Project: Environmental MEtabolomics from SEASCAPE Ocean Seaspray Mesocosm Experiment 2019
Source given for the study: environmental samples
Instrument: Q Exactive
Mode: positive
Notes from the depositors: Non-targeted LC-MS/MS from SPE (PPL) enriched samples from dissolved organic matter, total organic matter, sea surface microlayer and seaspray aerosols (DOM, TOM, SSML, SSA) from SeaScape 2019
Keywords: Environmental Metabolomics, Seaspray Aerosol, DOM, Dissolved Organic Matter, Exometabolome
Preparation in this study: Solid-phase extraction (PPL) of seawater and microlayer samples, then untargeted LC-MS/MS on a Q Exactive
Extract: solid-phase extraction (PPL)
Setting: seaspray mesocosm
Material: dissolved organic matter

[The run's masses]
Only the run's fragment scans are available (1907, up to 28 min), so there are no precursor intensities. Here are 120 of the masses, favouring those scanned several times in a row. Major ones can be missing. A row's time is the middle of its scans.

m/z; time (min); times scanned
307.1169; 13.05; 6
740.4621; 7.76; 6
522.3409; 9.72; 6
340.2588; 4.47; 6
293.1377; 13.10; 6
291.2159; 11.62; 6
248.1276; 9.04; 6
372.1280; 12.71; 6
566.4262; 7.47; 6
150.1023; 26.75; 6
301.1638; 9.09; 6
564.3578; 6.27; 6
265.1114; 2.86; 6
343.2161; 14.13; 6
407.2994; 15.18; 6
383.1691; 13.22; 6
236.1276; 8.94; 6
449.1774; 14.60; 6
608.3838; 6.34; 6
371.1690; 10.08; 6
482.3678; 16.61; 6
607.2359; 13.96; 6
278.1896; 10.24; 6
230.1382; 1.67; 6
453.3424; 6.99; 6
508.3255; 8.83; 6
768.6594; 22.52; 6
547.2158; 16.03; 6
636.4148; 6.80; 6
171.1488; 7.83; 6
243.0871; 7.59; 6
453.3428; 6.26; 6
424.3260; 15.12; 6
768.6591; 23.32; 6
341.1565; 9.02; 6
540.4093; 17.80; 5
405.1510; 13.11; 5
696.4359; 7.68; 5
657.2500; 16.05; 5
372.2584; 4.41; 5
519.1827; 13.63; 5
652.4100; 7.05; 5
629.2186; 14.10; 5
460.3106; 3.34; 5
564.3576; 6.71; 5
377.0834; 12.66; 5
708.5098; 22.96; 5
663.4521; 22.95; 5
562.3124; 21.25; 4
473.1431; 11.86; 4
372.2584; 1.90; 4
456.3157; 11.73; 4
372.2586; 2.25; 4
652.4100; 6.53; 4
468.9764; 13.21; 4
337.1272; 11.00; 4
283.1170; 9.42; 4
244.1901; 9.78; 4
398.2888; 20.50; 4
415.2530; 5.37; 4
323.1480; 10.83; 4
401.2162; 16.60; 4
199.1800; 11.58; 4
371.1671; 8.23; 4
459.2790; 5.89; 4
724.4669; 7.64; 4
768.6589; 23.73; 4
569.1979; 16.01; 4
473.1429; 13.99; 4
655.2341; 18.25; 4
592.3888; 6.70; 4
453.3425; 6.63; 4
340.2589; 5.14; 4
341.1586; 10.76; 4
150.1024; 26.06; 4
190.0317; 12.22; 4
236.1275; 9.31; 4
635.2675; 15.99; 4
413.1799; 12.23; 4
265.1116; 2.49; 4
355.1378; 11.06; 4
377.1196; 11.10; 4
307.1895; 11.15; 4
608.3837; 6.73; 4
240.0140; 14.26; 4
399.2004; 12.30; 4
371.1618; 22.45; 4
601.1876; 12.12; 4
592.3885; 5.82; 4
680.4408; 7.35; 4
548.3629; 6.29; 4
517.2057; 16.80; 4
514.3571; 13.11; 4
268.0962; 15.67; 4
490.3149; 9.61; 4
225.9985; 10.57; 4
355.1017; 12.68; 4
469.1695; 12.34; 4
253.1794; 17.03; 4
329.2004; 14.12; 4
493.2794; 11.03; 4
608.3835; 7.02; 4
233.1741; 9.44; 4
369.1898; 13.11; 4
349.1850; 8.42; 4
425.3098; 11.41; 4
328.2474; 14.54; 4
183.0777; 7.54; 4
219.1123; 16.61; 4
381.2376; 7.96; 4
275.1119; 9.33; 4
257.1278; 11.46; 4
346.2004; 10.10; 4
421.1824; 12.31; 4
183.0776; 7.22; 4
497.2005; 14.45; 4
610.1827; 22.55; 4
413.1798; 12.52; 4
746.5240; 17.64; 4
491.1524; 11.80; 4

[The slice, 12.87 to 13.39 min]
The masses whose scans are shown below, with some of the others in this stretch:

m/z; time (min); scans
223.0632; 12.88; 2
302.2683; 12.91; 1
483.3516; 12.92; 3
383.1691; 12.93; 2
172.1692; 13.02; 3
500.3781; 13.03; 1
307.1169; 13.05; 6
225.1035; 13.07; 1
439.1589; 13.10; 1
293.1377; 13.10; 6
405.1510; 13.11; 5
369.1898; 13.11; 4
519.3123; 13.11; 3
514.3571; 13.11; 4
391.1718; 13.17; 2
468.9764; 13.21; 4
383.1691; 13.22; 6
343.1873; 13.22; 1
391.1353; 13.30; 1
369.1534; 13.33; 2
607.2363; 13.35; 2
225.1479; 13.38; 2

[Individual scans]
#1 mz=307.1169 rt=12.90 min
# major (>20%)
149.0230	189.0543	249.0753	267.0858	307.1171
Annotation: Ion formula probably C16H19O6+.
Assigned peaks: 149.0230 C8H5O3+; 189.0543 C11H9O3+; 249.0753 C13H13O5+; 267.0858 C13H15O6+; 307.1171 C16H19O6+ precursor

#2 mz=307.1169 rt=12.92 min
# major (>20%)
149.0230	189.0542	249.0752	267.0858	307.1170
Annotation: Ion formula probably C16H19O6+.
Assigned peaks: 149.0230 C8H5O3+; 189.0542 C11H9O3+; 249.0752 C13H13O5+; 267.0858 C13H15O6+; 307.1170 C16H19O6+ precursor

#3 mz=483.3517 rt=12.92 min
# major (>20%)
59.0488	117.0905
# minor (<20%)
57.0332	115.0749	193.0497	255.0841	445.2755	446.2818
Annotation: C24H50O9, [M+H]+: PPG (8) or an isomer (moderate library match). CC(O)COC(C)COC(C)COC(C)COC(C)COC(C)COC(C)COC(C)CO.
Assigned peaks: 57.0332 C3H5O+; 59.0488 C3H7O+; 115.0749 C6H11O2+; 117.0905 C6H13O2+

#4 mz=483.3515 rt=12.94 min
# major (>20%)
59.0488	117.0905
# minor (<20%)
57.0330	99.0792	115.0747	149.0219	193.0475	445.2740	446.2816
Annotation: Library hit: PPG (8); C24H50O9; [M+H]+; CC(O)COC(C)COC(C)COC(C)COC(C)COC(C)COC(C)COC(C)CO.
Assigned peaks: 57.0330 C3H5O+; 59.0488 C3H7O+; 99.0792 C6H11O+; 115.0747 C6H11O2+; 117.0905 C6H13O2+

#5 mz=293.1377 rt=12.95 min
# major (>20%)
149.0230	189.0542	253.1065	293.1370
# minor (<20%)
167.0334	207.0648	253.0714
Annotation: Ion formula probably C16H21O5+.
Assigned peaks: 149.0230 C8H5O3+; 167.0334 C8H7O4+; 189.0542 C11H9O3+; 207.0648 C11H11O4+; 253.1065 C13H17O5+; 293.1370 C16H21O5+ precursor

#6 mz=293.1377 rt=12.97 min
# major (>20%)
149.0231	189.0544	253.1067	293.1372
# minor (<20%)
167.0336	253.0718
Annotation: Ion formula probably C16H21O5+.
Assigned peaks: 149.0231 C8H5O3+; 167.0336 C8H7O4+; 189.0544 C11H9O3+; 253.1067 C13H17O5+; 293.1372 C16H21O5+ precursor

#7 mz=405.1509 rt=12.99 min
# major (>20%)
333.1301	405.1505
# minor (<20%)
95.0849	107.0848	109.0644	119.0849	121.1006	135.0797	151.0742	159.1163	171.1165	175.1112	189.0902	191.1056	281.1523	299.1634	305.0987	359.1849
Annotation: Likely formula C19H26O8 ([M+Na]+, ion C19H26NaO8+).
Assigned peaks: 95.0849 C7H11+; 107.0848 C8H11+; 109.0644 C7H9O+; 119.0849 C9H11+; 121.1006 C9H13+; 135.0797 C9H11O+; 151.0742 C9H11O2+; 159.1163 C12H15+; 171.1165 C13H15+; 175.1112 C12H15O+; 189.0902 C12H13O2+; 191.1056 C12H15O2+; 305.0987 C14H18NaO6+; 333.1301 C16H22NaO6+; 405.1505 C19H26NaO8+ precursor

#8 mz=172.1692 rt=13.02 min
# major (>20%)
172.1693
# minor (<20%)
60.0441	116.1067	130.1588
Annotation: [M+H]+ of C10H21NO, probably N,N-Dibutylacetamide, CCCCN(CCCC)C(C)=O.
Chance of each structure for C10H21NO [M+H]+: 0.71 N,N-Dibutylacetamide, CCCCN(CCCC)C(C)=O; 0.29 something else
Assigned peaks: 60.0441 C2H6NO+; 116.1067 C6H14NO+; 130.1588 C8H20N+; 172.1693 C10H22NO+ precursor

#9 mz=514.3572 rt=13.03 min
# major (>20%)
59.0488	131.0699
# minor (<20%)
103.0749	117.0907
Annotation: Likely formula C24H48O10 ([M+NH4]+, ion C24H52NO10+).
Chance of each structure for C24H48O10 [M+NH4]+: 0.16 CC(O)COC(C)COC(C)COC(C)COC(C)COC(C)COC(C)COC(C)C(=O)O (in silico); 0.08 CC(O)COC(C)COC(C)COC(C)C(=O)OC(C)COC(C)COC(C)COC(C)CO; 0.04 CC(O)COC(C)COC(C)COC(C)COC(C)COC(C)COC(C)COCCC(=O)O; 0.72 something else
Assigned peaks: 59.0488 C3H7O+; 103.0749 C5H11O2+; 117.0907 C6H13O2+; 131.0699 C6H11O3+

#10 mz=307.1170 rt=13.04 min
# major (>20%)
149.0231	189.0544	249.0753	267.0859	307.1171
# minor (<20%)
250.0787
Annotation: Ion formula probably C16H19O6+.
Assigned peaks: 149.0231 C8H5O3+; 189.0544 C11H9O3+; 249.0753 C13H13O5+; 267.0859 C13H15O6+; 307.1171 C16H19O6+ precursor

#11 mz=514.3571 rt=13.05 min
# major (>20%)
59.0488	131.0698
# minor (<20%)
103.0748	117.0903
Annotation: Likely formula C24H48O10 ([M+NH4]+, ion C24H52NO10+).
Chance of each structure for C24H48O10 [M+NH4]+: 0.16 CC(O)COC(C)COC(C)COC(C)COC(C)COC(C)COC(C)COC(C)C(=O)O (in silico); 0.08 CC(O)COC(C)COC(C)COC(C)C(=O)OC(C)COC(C)COC(C)COC(C)CO; 0.04 CC(O)COC(C)COC(C)COC(C)COC(C)COC(C)COC(C)COCCC(=O)O; 0.72 something else
Assigned peaks: 59.0488 C3H7O+; 103.0748 C5H11O2+; 117.0903 C6H13O2+; 131.0698 C6H11O3+

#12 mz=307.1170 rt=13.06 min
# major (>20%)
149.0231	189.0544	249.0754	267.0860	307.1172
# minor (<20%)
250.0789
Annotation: Ion formula probably C16H19O6+.
Assigned peaks: 149.0231 C8H5O3+; 189.0544 C11H9O3+; 249.0754 C13H13O5+; 267.0860 C13H15O6+; 307.1172 C16H19O6+ precursor

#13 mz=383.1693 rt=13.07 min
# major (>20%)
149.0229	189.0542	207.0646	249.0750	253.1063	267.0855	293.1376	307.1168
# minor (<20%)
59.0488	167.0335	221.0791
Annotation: Likely formula C19H26O8 ([M+H]+, ion C19H27O8+).
Assigned peaks: 59.0488 C3H7O+; 149.0229 C8H5O3+; 167.0335 C8H7O4+; 189.0542 C11H9O3+; 207.0646 C11H11O4+; 249.0750 C13H13O5+; 253.1063 C13H17O5+; 267.0855 C13H15O6+; 293.1376 C16H21O5+; 307.1168 C16H19O6+

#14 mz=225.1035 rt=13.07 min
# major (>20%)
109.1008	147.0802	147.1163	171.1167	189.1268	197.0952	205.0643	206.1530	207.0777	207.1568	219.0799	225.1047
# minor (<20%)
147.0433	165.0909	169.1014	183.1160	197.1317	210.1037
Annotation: The ion is C13H18ClO+. A better scan would help confirm this.

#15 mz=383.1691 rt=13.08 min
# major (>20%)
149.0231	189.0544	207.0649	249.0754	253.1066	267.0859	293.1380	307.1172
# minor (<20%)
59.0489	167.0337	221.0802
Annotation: Likely formula C19H26O8 ([M+H]+, ion C19H27O8+).
Assigned peaks: 59.0489 C3H7O+; 149.0231 C8H5O3+; 167.0337 C8H7O4+; 189.0544 C11H9O3+; 207.0649 C11H11O4+; 221.0802 C12H13O4+; 249.0754 C13H13O5+; 253.1066 C13H17O5+; 267.0859 C13H15O6+; 293.1380 C16H21O5+; 307.1172 C16H19O6+

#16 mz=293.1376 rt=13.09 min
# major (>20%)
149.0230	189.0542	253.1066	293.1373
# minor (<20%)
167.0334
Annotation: Ion formula probably C16H21O5+.
Assigned peaks: 149.0230 C8H5O3+; 167.0334 C8H7O4+; 189.0542 C11H9O3+; 253.1066 C13H17O5+; 293.1373 C16H21O5+ precursor

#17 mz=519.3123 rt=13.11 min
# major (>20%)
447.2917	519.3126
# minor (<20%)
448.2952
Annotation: Comes out with scan 9, and together they fit one molecule, C24H48O10, as [M+NH4]+ there and [M+Na]+ here. The ion is then C24H48NaO10+.
Chance of each structure for C24H48O10 [M+Na]+: 0.22 CC(O)COC(C)COC(C)COC(C)COC(C)COC(C)COC(C)COCCC(=O)O; 0.04 CC(O)COC(C)COC(C)COC(C)COC(C)COC(C)COC(C)COC(C)C(=O)O (in silico); 0.03 CCCCCCCOCCOCCOCCOCCOCCOCCOCCOCCC(=O)O; 0.03 CC(CO)OCC(C)OCC(C)OCC(C)OCC(C)OCC(C)OCC(C)OCCC(=O)O (in silico); 0.68 something else
Assigned peaks: 447.2917 C21H44NaO8+; 519.3126 C24H48NaO10+ precursor

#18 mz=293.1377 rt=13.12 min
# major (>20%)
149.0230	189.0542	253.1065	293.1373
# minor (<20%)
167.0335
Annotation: Ion formula probably C16H21O5+.
Assigned peaks: 149.0230 C8H5O3+; 167.0335 C8H7O4+; 189.0542 C11H9O3+; 253.1065 C13H17O5+; 293.1373 C16H21O5+ precursor

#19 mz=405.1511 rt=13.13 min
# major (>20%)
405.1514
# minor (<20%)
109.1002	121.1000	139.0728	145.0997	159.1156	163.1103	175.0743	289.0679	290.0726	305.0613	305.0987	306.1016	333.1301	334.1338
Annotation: Likely formula C19H26O8 ([M+Na]+, ion C19H26NaO8+).
Assigned peaks: 109.1002 C8H13+; 121.1000 C9H13+; 139.0728 C6H12NaO2+; 145.0997 C11H13+; 159.1156 C12H15+; 163.1103 C11H15O+; 175.0743 C11H11O2+; 289.0679 C13H14NaO6+; 305.0613 C13H14NaO7+; 305.0987 C14H18NaO6+; 333.1301 C16H22NaO6+; 405.1514 C19H26NaO8+ precursor

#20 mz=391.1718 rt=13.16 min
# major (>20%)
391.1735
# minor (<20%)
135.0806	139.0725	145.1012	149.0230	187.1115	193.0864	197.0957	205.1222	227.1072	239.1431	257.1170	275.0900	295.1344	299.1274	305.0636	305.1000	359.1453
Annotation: Ion formula probably C19H28NaO7+.
Assigned peaks: 135.0806 C9H11O+; 139.0725 C6H12NaO2+; 145.1012 C11H13+; 149.0230 C8H5O3+; 187.1115 C13H15O+; 197.0957 C14H13O+; 205.1222 C13H17O2+; 239.1431 C17H19O+; 257.1170 C16H17O3+; 299.1274 C18H19O4+; 359.1453 C18H24NaO6+; 391.1735 C19H28NaO7+ precursor

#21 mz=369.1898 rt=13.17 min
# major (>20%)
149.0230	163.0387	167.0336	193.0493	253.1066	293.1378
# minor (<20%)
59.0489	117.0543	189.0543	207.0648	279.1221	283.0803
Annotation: Likely formula C19H28O7 ([M+H]+, ion C19H29O7+).
Assigned peaks: 59.0489 C3H7O+; 117.0543 C5H9O3+; 149.0230 C8H5O3+; 163.0387 C9H7O3+; 167.0336 C8H7O4+; 189.0543 C11H9O3+; 193.0493 C10H9O4+; 207.0648 C11H11O4+; 253.1066 C13H17O5+; 279.1221 C15H19O5+; 283.0803 C13H15O7+; 293.1378 C16H21O5+

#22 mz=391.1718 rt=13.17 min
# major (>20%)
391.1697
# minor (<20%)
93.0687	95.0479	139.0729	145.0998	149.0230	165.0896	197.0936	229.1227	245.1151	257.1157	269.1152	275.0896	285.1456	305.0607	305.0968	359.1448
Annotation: Comes out with scan 21, and together they fit one molecule, C19H28O7, as [M+H]+ there and [M+Na]+ here. That would make the ion C19H28NaO7+.
Assigned peaks: 93.0687 C7H9+; 95.0479 C6H7O+; 139.0729 C6H12NaO2+; 145.0998 C11H13+; 149.0230 C8H5O3+; 165.0896 C10H13O2+; 197.0936 C12H14NaO+; 257.1157 C16H17O3+; 285.1456 C16H22NaO3+; 359.1448 C18H24NaO6+; 391.1697 C19H28NaO7+ precursor

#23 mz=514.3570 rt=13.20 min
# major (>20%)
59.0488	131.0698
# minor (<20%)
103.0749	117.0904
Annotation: Likely formula C24H48O10 ([M+NH4]+, ion C24H52NO10+).
Chance of each structure for C24H48O10 [M+NH4]+: 0.16 CC(O)COC(C)COC(C)COC(C)COC(C)COC(C)COC(C)COC(C)C(=O)O (in silico); 0.08 CC(O)COC(C)COC(C)COC(C)C(=O)OC(C)COC(C)COC(C)COC(C)CO; 0.04 CC(O)COC(C)COC(C)COC(C)COC(C)COC(C)COC(C)COCCC(=O)O; 0.72 something else
Assigned peaks: 59.0488 C3H7O+; 103.0749 C5H11O2+; 117.0904 C6H13O2+; 131.0698 C6H11O3+

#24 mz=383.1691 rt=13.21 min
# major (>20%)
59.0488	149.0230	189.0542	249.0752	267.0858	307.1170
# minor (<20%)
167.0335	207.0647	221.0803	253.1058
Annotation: Likely formula C19H26O8 ([M+H]+, ion C19H27O8+).
Assigned peaks: 59.0488 C3H7O+; 149.0230 C8H5O3+; 167.0335 C8H7O4+; 189.0542 C11H9O3+; 207.0647 C11H11O4+; 221.0803 C12H13O4+; 249.0752 C13H13O5+; 253.1058 C13H17O5+; 267.0858 C13H15O6+; 307.1170 C16H19O6+

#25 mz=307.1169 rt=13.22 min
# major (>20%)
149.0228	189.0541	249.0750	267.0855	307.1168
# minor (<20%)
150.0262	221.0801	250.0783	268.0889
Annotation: Ion formula probably C16H19O6+.
Assigned peaks: 149.0228 C8H5O3+; 189.0541 C11H9O3+; 221.0801 C12H13O4+; 249.0750 C13H13O5+; 267.0855 C13H15O6+; 307.1168 C16H19O6+ precursor

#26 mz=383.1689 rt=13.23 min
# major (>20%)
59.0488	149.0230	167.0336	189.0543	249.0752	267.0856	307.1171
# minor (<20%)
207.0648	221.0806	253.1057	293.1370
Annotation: Likely formula C19H26O8 ([M+H]+, ion C19H27O8+).
Assigned peaks: 59.0488 C3H7O+; 149.0230 C8H5O3+; 167.0336 C8H7O4+; 189.0543 C11H9O3+; 207.0648 C11H11O4+; 221.0806 C12H13O4+; 249.0752 C13H13O5+; 253.1057 C13H17O5+; 267.0856 C13H15O6+; 293.1370 C16H21O5+; 307.1171 C16H19O6+

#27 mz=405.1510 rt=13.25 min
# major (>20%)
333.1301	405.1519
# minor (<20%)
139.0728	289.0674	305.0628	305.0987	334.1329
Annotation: Likely formula C19H26O8 ([M+Na]+, ion C19H26NaO8+).
Assigned peaks: 139.0728 C6H12NaO2+; 289.0674 C13H14NaO6+; 305.0628 C13H14NaO7+; 305.0987 C14H18NaO6+; 333.1301 C16H22NaO6+; 405.1519 C19H26NaO8+ precursor

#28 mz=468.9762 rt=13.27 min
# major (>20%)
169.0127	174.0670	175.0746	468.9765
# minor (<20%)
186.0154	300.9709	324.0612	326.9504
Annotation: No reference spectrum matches. Formula: undetermined.

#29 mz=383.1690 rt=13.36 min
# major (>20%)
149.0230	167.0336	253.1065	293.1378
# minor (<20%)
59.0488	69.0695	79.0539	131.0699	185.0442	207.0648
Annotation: Likely formula C19H26O8 ([M+H]+, ion C19H27O8+). Likely class: Benzene and substituted derivatives.
Assigned peaks: 59.0488 C3H7O+; 69.0695 C5H9+; 79.0539 C6H7+; 131.0699 C6H11O3+; 149.0230 C8H5O3+; 167.0336 C8H7O4+; 185.0442 C8H9O5+; 207.0648 C11H11O4+; 253.1065 C13H17O5+; 293.1378 C16H21O5+

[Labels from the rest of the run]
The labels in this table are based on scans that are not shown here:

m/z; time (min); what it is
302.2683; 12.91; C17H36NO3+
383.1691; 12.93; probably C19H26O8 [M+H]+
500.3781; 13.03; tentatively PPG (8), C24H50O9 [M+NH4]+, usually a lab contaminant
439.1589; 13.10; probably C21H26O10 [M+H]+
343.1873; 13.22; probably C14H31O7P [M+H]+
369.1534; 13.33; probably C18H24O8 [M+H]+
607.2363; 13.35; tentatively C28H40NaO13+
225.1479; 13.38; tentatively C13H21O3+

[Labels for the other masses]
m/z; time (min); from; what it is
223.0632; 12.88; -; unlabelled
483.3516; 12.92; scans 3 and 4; putatively PPG (8), C24H50O9 [M+H]+, usually a lab contaminant
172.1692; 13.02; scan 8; likely N,N-Dibutylacetamide, C10H21NO [M+H]+, usually a lab contaminant
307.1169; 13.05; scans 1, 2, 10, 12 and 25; tentatively C16H19O6+
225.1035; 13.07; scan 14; probably C13H18ClO+
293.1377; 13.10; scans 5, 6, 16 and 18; tentatively C16H21O5+
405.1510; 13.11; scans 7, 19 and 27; probably C19H26O8 [M+Na]+
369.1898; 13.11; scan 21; probably C19H28O7 [M+H]+
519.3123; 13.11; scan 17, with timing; probably [M+Na]+ of the molecule that gives 514.3571 (C24H48O10)
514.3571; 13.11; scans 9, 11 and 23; probably C24H48O10 [M+NH4]+
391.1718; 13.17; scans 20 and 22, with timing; probably [M+Na]+ of the molecule that gives 369.1898 (C19H28O7)
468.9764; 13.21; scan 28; unlabelled
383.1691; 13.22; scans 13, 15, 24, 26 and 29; probably C19H26O8 [M+H]+
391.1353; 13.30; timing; probably [M+Na]+ of the molecule that gives 369.1534 (C18H24O8)

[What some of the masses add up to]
- At 13.11 min, 2 masses probably come from one molecule, C19H28O7: 369.1898 [M+H]+ and 391.1718 [M+Na]+.
- At 13.11 min, 2 masses probably come from one molecule, C24H48O10: 514.3571 [M+NH4]+ and 519.3123 [M+Na]+.
- At 13.33 min, 2 masses probably come from one molecule, C18H24O8: 369.1534 [M+H]+ and 391.1353 [M+Na]+.